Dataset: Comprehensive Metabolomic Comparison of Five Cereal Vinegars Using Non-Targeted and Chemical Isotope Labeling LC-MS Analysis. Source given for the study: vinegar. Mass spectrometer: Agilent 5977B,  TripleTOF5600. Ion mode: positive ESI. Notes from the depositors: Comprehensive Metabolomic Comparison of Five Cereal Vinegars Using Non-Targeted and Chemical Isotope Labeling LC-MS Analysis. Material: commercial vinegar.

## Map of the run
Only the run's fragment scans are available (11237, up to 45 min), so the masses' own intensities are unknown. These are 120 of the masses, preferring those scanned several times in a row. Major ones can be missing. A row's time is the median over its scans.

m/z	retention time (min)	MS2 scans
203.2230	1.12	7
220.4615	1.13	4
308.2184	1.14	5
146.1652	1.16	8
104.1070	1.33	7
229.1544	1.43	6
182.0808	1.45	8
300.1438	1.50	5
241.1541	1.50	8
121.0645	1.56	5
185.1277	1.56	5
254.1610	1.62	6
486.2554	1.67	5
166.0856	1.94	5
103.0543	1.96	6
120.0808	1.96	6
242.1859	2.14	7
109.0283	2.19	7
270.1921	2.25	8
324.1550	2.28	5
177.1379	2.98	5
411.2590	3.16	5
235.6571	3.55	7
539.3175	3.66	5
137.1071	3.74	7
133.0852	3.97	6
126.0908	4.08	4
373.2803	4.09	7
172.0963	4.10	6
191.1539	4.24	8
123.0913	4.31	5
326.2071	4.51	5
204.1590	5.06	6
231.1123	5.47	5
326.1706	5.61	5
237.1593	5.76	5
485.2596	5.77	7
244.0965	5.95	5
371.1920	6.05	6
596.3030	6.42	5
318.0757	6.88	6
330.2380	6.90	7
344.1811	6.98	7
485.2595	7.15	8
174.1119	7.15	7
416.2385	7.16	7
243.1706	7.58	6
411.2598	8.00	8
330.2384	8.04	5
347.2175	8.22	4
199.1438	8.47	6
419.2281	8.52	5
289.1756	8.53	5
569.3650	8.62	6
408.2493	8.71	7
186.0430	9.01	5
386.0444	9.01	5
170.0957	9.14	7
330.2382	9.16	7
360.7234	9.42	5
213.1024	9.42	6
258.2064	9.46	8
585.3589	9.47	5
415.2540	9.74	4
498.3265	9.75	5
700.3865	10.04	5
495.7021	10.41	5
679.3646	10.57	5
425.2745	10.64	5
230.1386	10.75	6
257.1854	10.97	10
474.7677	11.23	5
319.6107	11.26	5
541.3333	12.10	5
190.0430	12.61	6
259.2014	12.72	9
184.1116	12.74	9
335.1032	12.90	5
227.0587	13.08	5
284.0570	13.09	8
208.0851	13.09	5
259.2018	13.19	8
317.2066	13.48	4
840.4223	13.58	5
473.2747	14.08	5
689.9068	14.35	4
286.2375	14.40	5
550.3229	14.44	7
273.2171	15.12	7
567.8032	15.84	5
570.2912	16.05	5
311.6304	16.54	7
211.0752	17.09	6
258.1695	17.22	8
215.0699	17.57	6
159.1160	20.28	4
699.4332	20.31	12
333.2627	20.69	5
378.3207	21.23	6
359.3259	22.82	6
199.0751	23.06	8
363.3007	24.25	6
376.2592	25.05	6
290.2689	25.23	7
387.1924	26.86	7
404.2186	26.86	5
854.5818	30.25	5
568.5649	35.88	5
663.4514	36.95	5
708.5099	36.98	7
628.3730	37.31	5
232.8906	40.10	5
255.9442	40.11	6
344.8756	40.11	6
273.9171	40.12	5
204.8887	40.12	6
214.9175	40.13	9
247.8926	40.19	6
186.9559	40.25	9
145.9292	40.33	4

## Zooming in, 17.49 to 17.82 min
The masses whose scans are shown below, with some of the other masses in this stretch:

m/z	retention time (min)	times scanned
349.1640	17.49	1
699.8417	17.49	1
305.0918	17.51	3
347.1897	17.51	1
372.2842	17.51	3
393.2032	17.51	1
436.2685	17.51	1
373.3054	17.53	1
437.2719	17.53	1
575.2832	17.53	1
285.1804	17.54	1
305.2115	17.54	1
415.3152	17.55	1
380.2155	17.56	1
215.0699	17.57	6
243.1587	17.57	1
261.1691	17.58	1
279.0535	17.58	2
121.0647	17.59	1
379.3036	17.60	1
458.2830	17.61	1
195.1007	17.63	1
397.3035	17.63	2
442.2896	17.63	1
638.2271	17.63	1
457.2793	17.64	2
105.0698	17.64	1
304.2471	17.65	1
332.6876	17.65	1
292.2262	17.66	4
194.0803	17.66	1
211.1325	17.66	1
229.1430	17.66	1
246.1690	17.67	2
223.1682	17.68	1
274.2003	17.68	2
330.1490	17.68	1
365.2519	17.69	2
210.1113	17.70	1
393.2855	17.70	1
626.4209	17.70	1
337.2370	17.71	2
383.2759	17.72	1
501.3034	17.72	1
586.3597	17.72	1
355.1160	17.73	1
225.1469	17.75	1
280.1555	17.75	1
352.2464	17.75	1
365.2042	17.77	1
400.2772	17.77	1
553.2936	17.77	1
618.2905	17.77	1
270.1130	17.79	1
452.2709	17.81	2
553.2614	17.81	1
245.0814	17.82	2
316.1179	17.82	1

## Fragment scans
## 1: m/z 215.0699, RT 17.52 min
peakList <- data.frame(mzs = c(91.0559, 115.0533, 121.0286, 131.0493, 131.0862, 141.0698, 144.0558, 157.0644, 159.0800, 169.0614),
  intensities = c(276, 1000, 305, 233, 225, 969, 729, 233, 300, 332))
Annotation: Ion C13H11O3+, likely [M+H]+ of C13H10O3; structure open. Confidence 0.98.
Peak formulas, by exact mass: 121.0286 C7H5O2+; 131.0493 C9H7O+; 131.0862 C10H11+; 141.0698 C11H9+; 157.0644 C11H9O+; 159.0800 C11H11O+

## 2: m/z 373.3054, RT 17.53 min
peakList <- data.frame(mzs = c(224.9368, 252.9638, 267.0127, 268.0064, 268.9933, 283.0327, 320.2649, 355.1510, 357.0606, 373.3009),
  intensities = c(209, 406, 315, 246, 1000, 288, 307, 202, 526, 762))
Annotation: Formula: undetermined. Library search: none.

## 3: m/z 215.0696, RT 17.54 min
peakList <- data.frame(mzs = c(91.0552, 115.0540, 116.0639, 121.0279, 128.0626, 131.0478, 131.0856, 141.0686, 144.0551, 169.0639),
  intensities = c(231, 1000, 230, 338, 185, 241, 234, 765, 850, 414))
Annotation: Mass differences fit CH2O2 to 169.0639. Low-mass fragments fit 131.0856 C10H11+, 115.0540 C9H7+, 91.0552 C7H7+. Often a marker: 91.0552 (benzyl or tropylium); isomers are possible. Formula: undetermined. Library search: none.

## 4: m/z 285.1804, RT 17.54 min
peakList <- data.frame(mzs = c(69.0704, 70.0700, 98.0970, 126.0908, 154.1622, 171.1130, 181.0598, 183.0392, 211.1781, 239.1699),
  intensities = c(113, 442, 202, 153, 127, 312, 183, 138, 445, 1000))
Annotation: Best ion formula, uncertain: C14H25N2O4+. Some main peaks are unassigned, so the spectrum may be mixed.

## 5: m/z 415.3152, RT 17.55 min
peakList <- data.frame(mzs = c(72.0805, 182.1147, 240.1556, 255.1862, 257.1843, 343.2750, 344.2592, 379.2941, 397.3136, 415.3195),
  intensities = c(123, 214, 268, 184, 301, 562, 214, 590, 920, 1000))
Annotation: Mass differences fit 2 H2O to 379.2941. Low-mass fragments fit 72.0805 C4H10N+. Formula: undetermined. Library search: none.

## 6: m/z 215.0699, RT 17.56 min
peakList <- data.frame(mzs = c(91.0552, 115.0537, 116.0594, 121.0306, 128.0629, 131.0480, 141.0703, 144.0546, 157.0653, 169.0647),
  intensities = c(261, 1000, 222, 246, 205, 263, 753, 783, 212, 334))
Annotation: Ion C13H11O3+, likely [M+H]+ of C13H10O3; structure open. Confidence 0.98.
Peak formulas, by exact mass: 91.0552 C7H7+; 115.0537 C9H7+; 128.0629 C10H8+•; 141.0703 C11H9+; 157.0653 C11H9O+; 169.0647 C12H9O+

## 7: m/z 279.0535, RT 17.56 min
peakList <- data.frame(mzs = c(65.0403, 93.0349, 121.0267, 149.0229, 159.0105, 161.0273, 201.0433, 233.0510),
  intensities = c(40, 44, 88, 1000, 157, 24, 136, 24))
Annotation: Tentative formulas, best first: C11H11N4O3S+ 0.75. If right, neutral C11H10N4O3S, [M+H]+. Assuming C11H11N4O3S+: peaks explained: 159.0105 C6H7O3S+, 149.0229 C8H5O3+. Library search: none.

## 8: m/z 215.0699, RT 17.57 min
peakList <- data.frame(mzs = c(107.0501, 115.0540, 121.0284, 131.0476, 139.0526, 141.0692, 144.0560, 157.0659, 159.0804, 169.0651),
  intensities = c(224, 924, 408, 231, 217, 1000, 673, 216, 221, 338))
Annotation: Ion C13H11O3+, likely [M+H]+ of C13H10O3; structure open. Confidence 0.98.
Peak formulas, by exact mass: 107.0501 C7H7O+; 115.0540 C9H7+; 121.0284 C7H5O2+; 141.0692 C11H9+; 157.0659 C11H9O+; 159.0804 C11H11O+; 169.0651 C12H9O+

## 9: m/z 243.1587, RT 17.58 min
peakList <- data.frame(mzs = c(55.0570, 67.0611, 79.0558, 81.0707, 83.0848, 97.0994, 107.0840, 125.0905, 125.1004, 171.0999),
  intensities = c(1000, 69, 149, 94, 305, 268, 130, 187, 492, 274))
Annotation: Best ion formula, uncertain: C13H23O4+. Some main peaks are unassigned, so the spectrum may be mixed.

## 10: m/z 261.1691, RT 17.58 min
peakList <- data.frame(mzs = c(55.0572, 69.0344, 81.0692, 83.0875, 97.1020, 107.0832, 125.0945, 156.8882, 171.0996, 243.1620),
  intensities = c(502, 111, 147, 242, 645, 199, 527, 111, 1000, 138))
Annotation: Best ion formula, uncertain: C13H25O5+. This ion alone may not settle the call. Some main peaks are unassigned, so the spectrum may be mixed.

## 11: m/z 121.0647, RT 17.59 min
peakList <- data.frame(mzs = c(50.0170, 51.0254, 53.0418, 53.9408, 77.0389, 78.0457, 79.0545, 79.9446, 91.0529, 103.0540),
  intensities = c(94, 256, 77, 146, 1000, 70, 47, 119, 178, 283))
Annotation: Composition C8H9O+; not identified further. Confidence 1.00.
Peak formulas, by exact mass: 77.0389 C6H5+; 79.0545 C6H7+; 103.0540 C8H7+

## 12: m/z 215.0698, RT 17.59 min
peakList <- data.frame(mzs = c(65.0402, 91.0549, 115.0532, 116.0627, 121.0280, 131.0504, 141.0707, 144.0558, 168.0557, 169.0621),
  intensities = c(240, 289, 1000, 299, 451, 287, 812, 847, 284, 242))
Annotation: Mass differences fit C2H2O3 to 141.0707. Low-mass fragments fit 141.0707 C11H9+, 91.0549 C7H7+. Often a marker: 91.0549 (benzyl or tropylium); isomers are possible. Formula: undetermined. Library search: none.

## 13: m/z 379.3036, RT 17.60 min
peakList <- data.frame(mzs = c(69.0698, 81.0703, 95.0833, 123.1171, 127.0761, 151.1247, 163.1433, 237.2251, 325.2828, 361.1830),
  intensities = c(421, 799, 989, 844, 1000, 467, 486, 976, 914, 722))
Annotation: Low-mass fragments fit 163.1433 C7H19N2O2+, 127.0761 C7H11O2+, 123.1171 C9H15+, 81.0703 C6H9+, 69.0698 C5H9+. Formula: undetermined. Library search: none.

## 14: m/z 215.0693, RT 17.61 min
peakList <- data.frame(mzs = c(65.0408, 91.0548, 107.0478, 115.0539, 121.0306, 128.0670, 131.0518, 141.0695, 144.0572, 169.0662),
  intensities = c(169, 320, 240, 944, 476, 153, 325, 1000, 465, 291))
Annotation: Mass differences fit C2H2O3 to 141.0695. Low-mass fragments fit 141.0695 C11H9+, 115.0539 C9H7+, 91.0548 C7H7+. Often a marker: 91.0548 (benzyl or tropylium); isomers are possible. Formula: undetermined. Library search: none.

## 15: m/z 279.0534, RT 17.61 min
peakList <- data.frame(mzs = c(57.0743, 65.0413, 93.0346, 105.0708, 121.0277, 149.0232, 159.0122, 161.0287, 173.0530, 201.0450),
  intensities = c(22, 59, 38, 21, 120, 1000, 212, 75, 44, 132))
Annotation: Tentative formulas, best first: C11H11N4O3S+ 0.49. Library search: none.

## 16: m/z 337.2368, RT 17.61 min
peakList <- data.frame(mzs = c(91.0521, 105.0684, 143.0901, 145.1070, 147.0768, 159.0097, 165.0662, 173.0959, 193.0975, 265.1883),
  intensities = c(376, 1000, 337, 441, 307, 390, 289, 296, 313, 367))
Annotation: Ion C20H33O4+, likely [M+H]+ of C20H32O4; structure open. Some main peaks are unassigned, so the spectrum may be mixed.

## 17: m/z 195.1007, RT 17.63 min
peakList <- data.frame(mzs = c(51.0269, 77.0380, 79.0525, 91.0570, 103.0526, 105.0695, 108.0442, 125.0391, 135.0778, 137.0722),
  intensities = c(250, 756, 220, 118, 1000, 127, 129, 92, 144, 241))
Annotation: Ion C11H15O3+, likely [M+H]+ of C11H14O3; structure open. Some main peaks are unassigned, so the spectrum may be mixed.

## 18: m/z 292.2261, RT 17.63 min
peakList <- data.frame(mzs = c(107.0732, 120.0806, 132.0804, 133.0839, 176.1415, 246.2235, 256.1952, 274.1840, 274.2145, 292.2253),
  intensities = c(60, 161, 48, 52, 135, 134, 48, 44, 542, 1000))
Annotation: Low-mass fragments fit 132.0804 C9H10N+, 120.0806 C8H10N+. Often a marker: 120.0806 (phenylalanine immonium); isomers are possible. Formula: undetermined. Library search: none.

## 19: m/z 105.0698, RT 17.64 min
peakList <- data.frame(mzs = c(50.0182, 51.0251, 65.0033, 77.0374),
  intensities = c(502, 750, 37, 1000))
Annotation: Best ion formula, uncertain: C8H9+. Possibly formed in the source. Some main peaks are unassigned, so the spectrum may be mixed.

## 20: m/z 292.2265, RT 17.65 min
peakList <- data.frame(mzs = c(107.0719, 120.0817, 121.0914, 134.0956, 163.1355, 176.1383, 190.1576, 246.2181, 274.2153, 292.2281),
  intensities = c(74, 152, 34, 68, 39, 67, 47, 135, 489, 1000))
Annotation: Ion C18H30NO2+, likely [M+H]+ of C18H29NO2; structure open. Confidence 0.97.
Peak formulas, by exact mass: 120.0817 C8H10N+; 134.0956 C9H12N+; 274.2153 C18H28NO+; 292.2281 C18H30NO2+ precursor

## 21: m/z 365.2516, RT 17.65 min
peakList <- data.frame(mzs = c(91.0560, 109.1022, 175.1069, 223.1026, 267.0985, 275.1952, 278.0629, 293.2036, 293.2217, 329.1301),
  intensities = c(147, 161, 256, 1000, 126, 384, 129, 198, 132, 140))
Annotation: Low-mass fragments fit 109.1022 C8H13+. Formula: undetermined. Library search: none.

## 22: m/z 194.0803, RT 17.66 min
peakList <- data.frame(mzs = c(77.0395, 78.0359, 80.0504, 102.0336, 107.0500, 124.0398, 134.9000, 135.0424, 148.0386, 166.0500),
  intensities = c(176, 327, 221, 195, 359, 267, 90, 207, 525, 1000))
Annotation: Ion C10H12NO3+, likely [M+H]+ of C10H11NO3; structure open. Confidence 0.78.
Peak formulas, by exact mass: 77.0395 C6H5+; 80.0504 C5H6N+; 102.0336 C7H4N+; 107.0500 C7H7O+; 124.0398 C6H6NO2+; 148.0386 C8H6NO2+; 166.0500 C8H8NO3+

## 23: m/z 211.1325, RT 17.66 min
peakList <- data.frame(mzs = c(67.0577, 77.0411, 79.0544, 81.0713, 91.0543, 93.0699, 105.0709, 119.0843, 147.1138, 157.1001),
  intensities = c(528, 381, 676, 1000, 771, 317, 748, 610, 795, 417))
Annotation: Composition C12H19O3+; not identified further. A better scan would help confirm this.

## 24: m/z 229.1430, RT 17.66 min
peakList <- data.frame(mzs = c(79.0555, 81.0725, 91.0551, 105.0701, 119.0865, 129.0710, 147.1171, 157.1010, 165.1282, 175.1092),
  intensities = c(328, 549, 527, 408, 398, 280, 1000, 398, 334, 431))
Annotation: Probably FA 12:2;O2, C12H20O4, as [M+H]+. Confidence 0.73.
Peak formulas, by exact mass: 79.0555 C6H7+; 91.0551 C7H7+; 105.0701 C8H9+; 119.0865 C9H11+; 129.0710 C10H9+; 147.1171 C11H15+; 157.1010 C12H13+; 165.1282 C11H17O+

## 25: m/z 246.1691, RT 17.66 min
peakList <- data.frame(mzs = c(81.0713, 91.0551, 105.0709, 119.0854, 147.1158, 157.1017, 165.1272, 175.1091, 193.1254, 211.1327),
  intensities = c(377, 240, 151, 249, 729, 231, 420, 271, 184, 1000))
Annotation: Appears at about the same time as scan 24, and together they fit one molecule, C12H20O4, as [M+H]+ there and [M+NH4]+ here. The ion is then C12H24NO4+.
Peak formulas, by exact mass: 91.0551 C7H7+; 105.0709 C8H9+; 119.0854 C9H11+; 157.1017 C12H13+; 165.1272 C11H17O+; 211.1327 C12H19O3+

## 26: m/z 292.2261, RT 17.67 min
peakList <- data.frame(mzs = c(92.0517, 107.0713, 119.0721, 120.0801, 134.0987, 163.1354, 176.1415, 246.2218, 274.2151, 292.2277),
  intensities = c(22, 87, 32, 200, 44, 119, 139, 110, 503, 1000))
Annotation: Mass differences fit CH2O2 to 246.2218. Formula: undetermined. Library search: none.

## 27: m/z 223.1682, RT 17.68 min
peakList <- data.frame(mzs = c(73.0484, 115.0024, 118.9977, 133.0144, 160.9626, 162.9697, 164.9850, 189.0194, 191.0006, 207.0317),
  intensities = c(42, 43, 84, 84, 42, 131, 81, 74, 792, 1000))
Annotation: Best ion formula, uncertain: C14H23O2+. This spectrum alone may not be enough to confirm it. Some main peaks are unassigned, so the spectrum may be mixed.

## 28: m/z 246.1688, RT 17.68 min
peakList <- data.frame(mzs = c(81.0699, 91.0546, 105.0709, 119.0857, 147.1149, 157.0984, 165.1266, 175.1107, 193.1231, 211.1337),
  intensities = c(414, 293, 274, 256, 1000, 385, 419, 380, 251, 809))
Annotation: Appears at about the same time as scan 24, and together they fit one molecule, C12H20O4, as [M+H]+ there and [M+NH4]+ here. The ion is then C12H24NO4+.
Peak formulas, by exact mass: 81.0699 C6H9+; 91.0546 C7H7+; 105.0709 C8H9+; 119.0857 C9H11+; 165.1266 C11H17O+; 193.1231 C12H17O2+; 211.1337 C12H19O3+

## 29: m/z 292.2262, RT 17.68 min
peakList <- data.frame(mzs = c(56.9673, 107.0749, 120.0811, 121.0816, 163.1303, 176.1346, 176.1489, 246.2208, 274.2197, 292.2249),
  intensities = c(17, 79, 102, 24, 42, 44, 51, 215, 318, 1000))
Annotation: Mass differences fit CH2O2 to 246.2208. Low-mass fragments fit 120.0811 C8H10N+. Often a marker: 120.0811 (phenylalanine immonium); isomers are possible. Formula: undetermined. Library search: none.

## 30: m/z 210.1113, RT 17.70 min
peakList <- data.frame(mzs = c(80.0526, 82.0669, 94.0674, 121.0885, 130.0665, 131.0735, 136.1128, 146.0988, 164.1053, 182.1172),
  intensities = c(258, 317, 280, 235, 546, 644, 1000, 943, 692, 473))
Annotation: Ion C11H16NO3+, likely [M+H]+ of C11H15NO3; structure open. Confidence 0.97. Class: Carboxylic acids and derivatives.
Peak formulas, by exact mass: 121.0885 C8H11N+•; 130.0665 C9H8N+; 131.0735 C9H9N+•; 136.1128 C9H14N+; 182.1172 C10H16NO2+

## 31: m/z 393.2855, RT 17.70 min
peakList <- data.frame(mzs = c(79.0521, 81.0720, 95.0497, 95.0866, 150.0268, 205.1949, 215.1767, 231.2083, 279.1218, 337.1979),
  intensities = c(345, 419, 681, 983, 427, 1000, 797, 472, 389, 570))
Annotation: Low-mass fragments fit 95.0866 C7H11+, 95.0497 C6H7O+. Tentative formulas, best first: C21H37N4O3+ 0.14. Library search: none.

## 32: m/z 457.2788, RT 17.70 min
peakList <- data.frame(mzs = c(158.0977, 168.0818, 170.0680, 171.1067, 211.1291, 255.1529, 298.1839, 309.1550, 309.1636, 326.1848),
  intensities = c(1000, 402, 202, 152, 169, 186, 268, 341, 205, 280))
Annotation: Best ion formula, uncertain: C24H41O8+. This ion alone may not settle the call. Some main peaks are unassigned, so the spectrum may be mixed.

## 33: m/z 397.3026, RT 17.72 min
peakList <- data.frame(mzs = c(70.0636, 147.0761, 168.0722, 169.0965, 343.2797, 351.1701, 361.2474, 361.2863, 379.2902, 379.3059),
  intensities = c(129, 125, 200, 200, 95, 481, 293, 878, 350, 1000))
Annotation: Best ion formula, uncertain: C22H41N2O4+. A better scan would help confirm this.

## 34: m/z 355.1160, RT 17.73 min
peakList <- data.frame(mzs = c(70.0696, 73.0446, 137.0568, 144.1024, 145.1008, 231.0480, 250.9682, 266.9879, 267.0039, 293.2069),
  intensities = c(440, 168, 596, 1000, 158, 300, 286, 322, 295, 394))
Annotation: Best ion formula, uncertain: C20H19O6+. A better scan would help confirm this. Some main peaks are unassigned, so the spectrum may be mixed.

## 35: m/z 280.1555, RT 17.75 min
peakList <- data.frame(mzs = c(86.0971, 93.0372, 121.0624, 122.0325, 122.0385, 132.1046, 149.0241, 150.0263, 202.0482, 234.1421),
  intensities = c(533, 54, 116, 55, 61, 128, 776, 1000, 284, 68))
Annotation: Best ion formula, uncertain: C15H22NO4+.

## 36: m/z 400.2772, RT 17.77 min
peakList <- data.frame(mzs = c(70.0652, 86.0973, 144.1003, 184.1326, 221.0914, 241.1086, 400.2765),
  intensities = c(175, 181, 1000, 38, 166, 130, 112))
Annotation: Low-mass fragments fit 86.0973 C5H12N+, 70.0652 C4H8N+. Often a marker: 86.0973 (leucine or isoleucine immonium), 70.0652 (proline immonium); isomers are possible. Formula: undetermined. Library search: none.

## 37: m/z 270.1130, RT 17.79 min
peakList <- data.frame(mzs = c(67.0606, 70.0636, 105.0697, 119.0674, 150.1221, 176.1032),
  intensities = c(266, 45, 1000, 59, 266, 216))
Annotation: Low-mass fragments fit 105.0697 C8H9+. Tentative formulas, best first: C16H16NO3+ 0.15. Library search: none.

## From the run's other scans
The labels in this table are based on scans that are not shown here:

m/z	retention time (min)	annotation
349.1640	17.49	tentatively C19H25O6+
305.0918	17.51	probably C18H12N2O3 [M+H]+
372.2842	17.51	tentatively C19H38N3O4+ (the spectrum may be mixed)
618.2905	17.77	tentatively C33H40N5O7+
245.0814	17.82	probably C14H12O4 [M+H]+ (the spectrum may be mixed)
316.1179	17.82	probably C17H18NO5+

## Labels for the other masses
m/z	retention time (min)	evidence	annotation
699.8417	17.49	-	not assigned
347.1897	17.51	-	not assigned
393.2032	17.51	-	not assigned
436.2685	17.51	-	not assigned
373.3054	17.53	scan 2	not assigned
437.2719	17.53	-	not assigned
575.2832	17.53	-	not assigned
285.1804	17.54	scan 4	tentatively C14H25N2O4+ (the spectrum may be mixed)
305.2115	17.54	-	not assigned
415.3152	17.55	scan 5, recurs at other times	not assigned (perhaps background, or a peak's tail)
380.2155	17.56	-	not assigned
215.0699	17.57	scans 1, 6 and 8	probably C13H10O3 [M+H]+
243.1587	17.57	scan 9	tentatively C13H23O4+ (the spectrum may be mixed)
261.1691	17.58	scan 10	tentatively C13H25O5+ (the spectrum may be mixed)
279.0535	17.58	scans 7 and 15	not assigned
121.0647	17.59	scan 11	C8H9O+
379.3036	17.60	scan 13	not assigned
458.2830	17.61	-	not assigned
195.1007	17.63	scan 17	probably C11H14O3 [M+H]+ (the spectrum may be mixed)
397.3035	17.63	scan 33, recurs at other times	tentatively C22H41N2O4+ (perhaps background, or a peak's tail)
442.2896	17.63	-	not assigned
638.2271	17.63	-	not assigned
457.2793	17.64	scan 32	tentatively C24H41O8+ (the spectrum may be mixed)
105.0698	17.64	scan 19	tentatively C8H9+ (the spectrum may be mixed)
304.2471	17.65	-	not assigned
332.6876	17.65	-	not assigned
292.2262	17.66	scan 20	probably C18H29NO2 [M+H]+
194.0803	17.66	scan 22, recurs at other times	probably C10H11NO3 [M+H]+ (perhaps background, or a peak's tail)
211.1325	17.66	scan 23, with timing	probably [M+H-H2O]+ of the molecule that gives 229.1430 (likely FA 12:2;O2)
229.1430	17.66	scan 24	likely FA 12:2;O2, C12H20O4 [M+H]+
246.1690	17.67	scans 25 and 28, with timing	probably [M+NH4]+ of the molecule that gives 229.1430 (likely FA 12:2;O2)
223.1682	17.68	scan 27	tentatively C14H23O2+ (the spectrum may be mixed)
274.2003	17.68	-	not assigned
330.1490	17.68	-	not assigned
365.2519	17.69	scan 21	not assigned
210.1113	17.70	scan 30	probably C11H15NO3 [M+H]+
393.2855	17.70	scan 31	not assigned
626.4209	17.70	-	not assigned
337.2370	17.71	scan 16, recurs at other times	probably C20H32O4 [M+H]+ (the spectrum may be mixed) (perhaps background, or a peak's tail)
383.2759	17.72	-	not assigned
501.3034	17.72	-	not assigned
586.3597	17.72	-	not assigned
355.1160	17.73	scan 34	tentatively C20H19O6+ (the spectrum may be mixed)
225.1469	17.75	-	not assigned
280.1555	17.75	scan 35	tentatively C15H22NO4+
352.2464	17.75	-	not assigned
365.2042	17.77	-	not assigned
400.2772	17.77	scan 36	not assigned
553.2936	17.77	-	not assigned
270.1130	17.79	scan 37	not assigned
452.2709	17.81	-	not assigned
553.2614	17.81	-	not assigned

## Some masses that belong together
- At 17.66 min, 3 masses probably come from one molecule, likely FA 12:2;O2 (C12H20O4): 229.1430 [M+H]+, 246.1690 [M+NH4]+ and 211.1325 [M+H-H2O]+.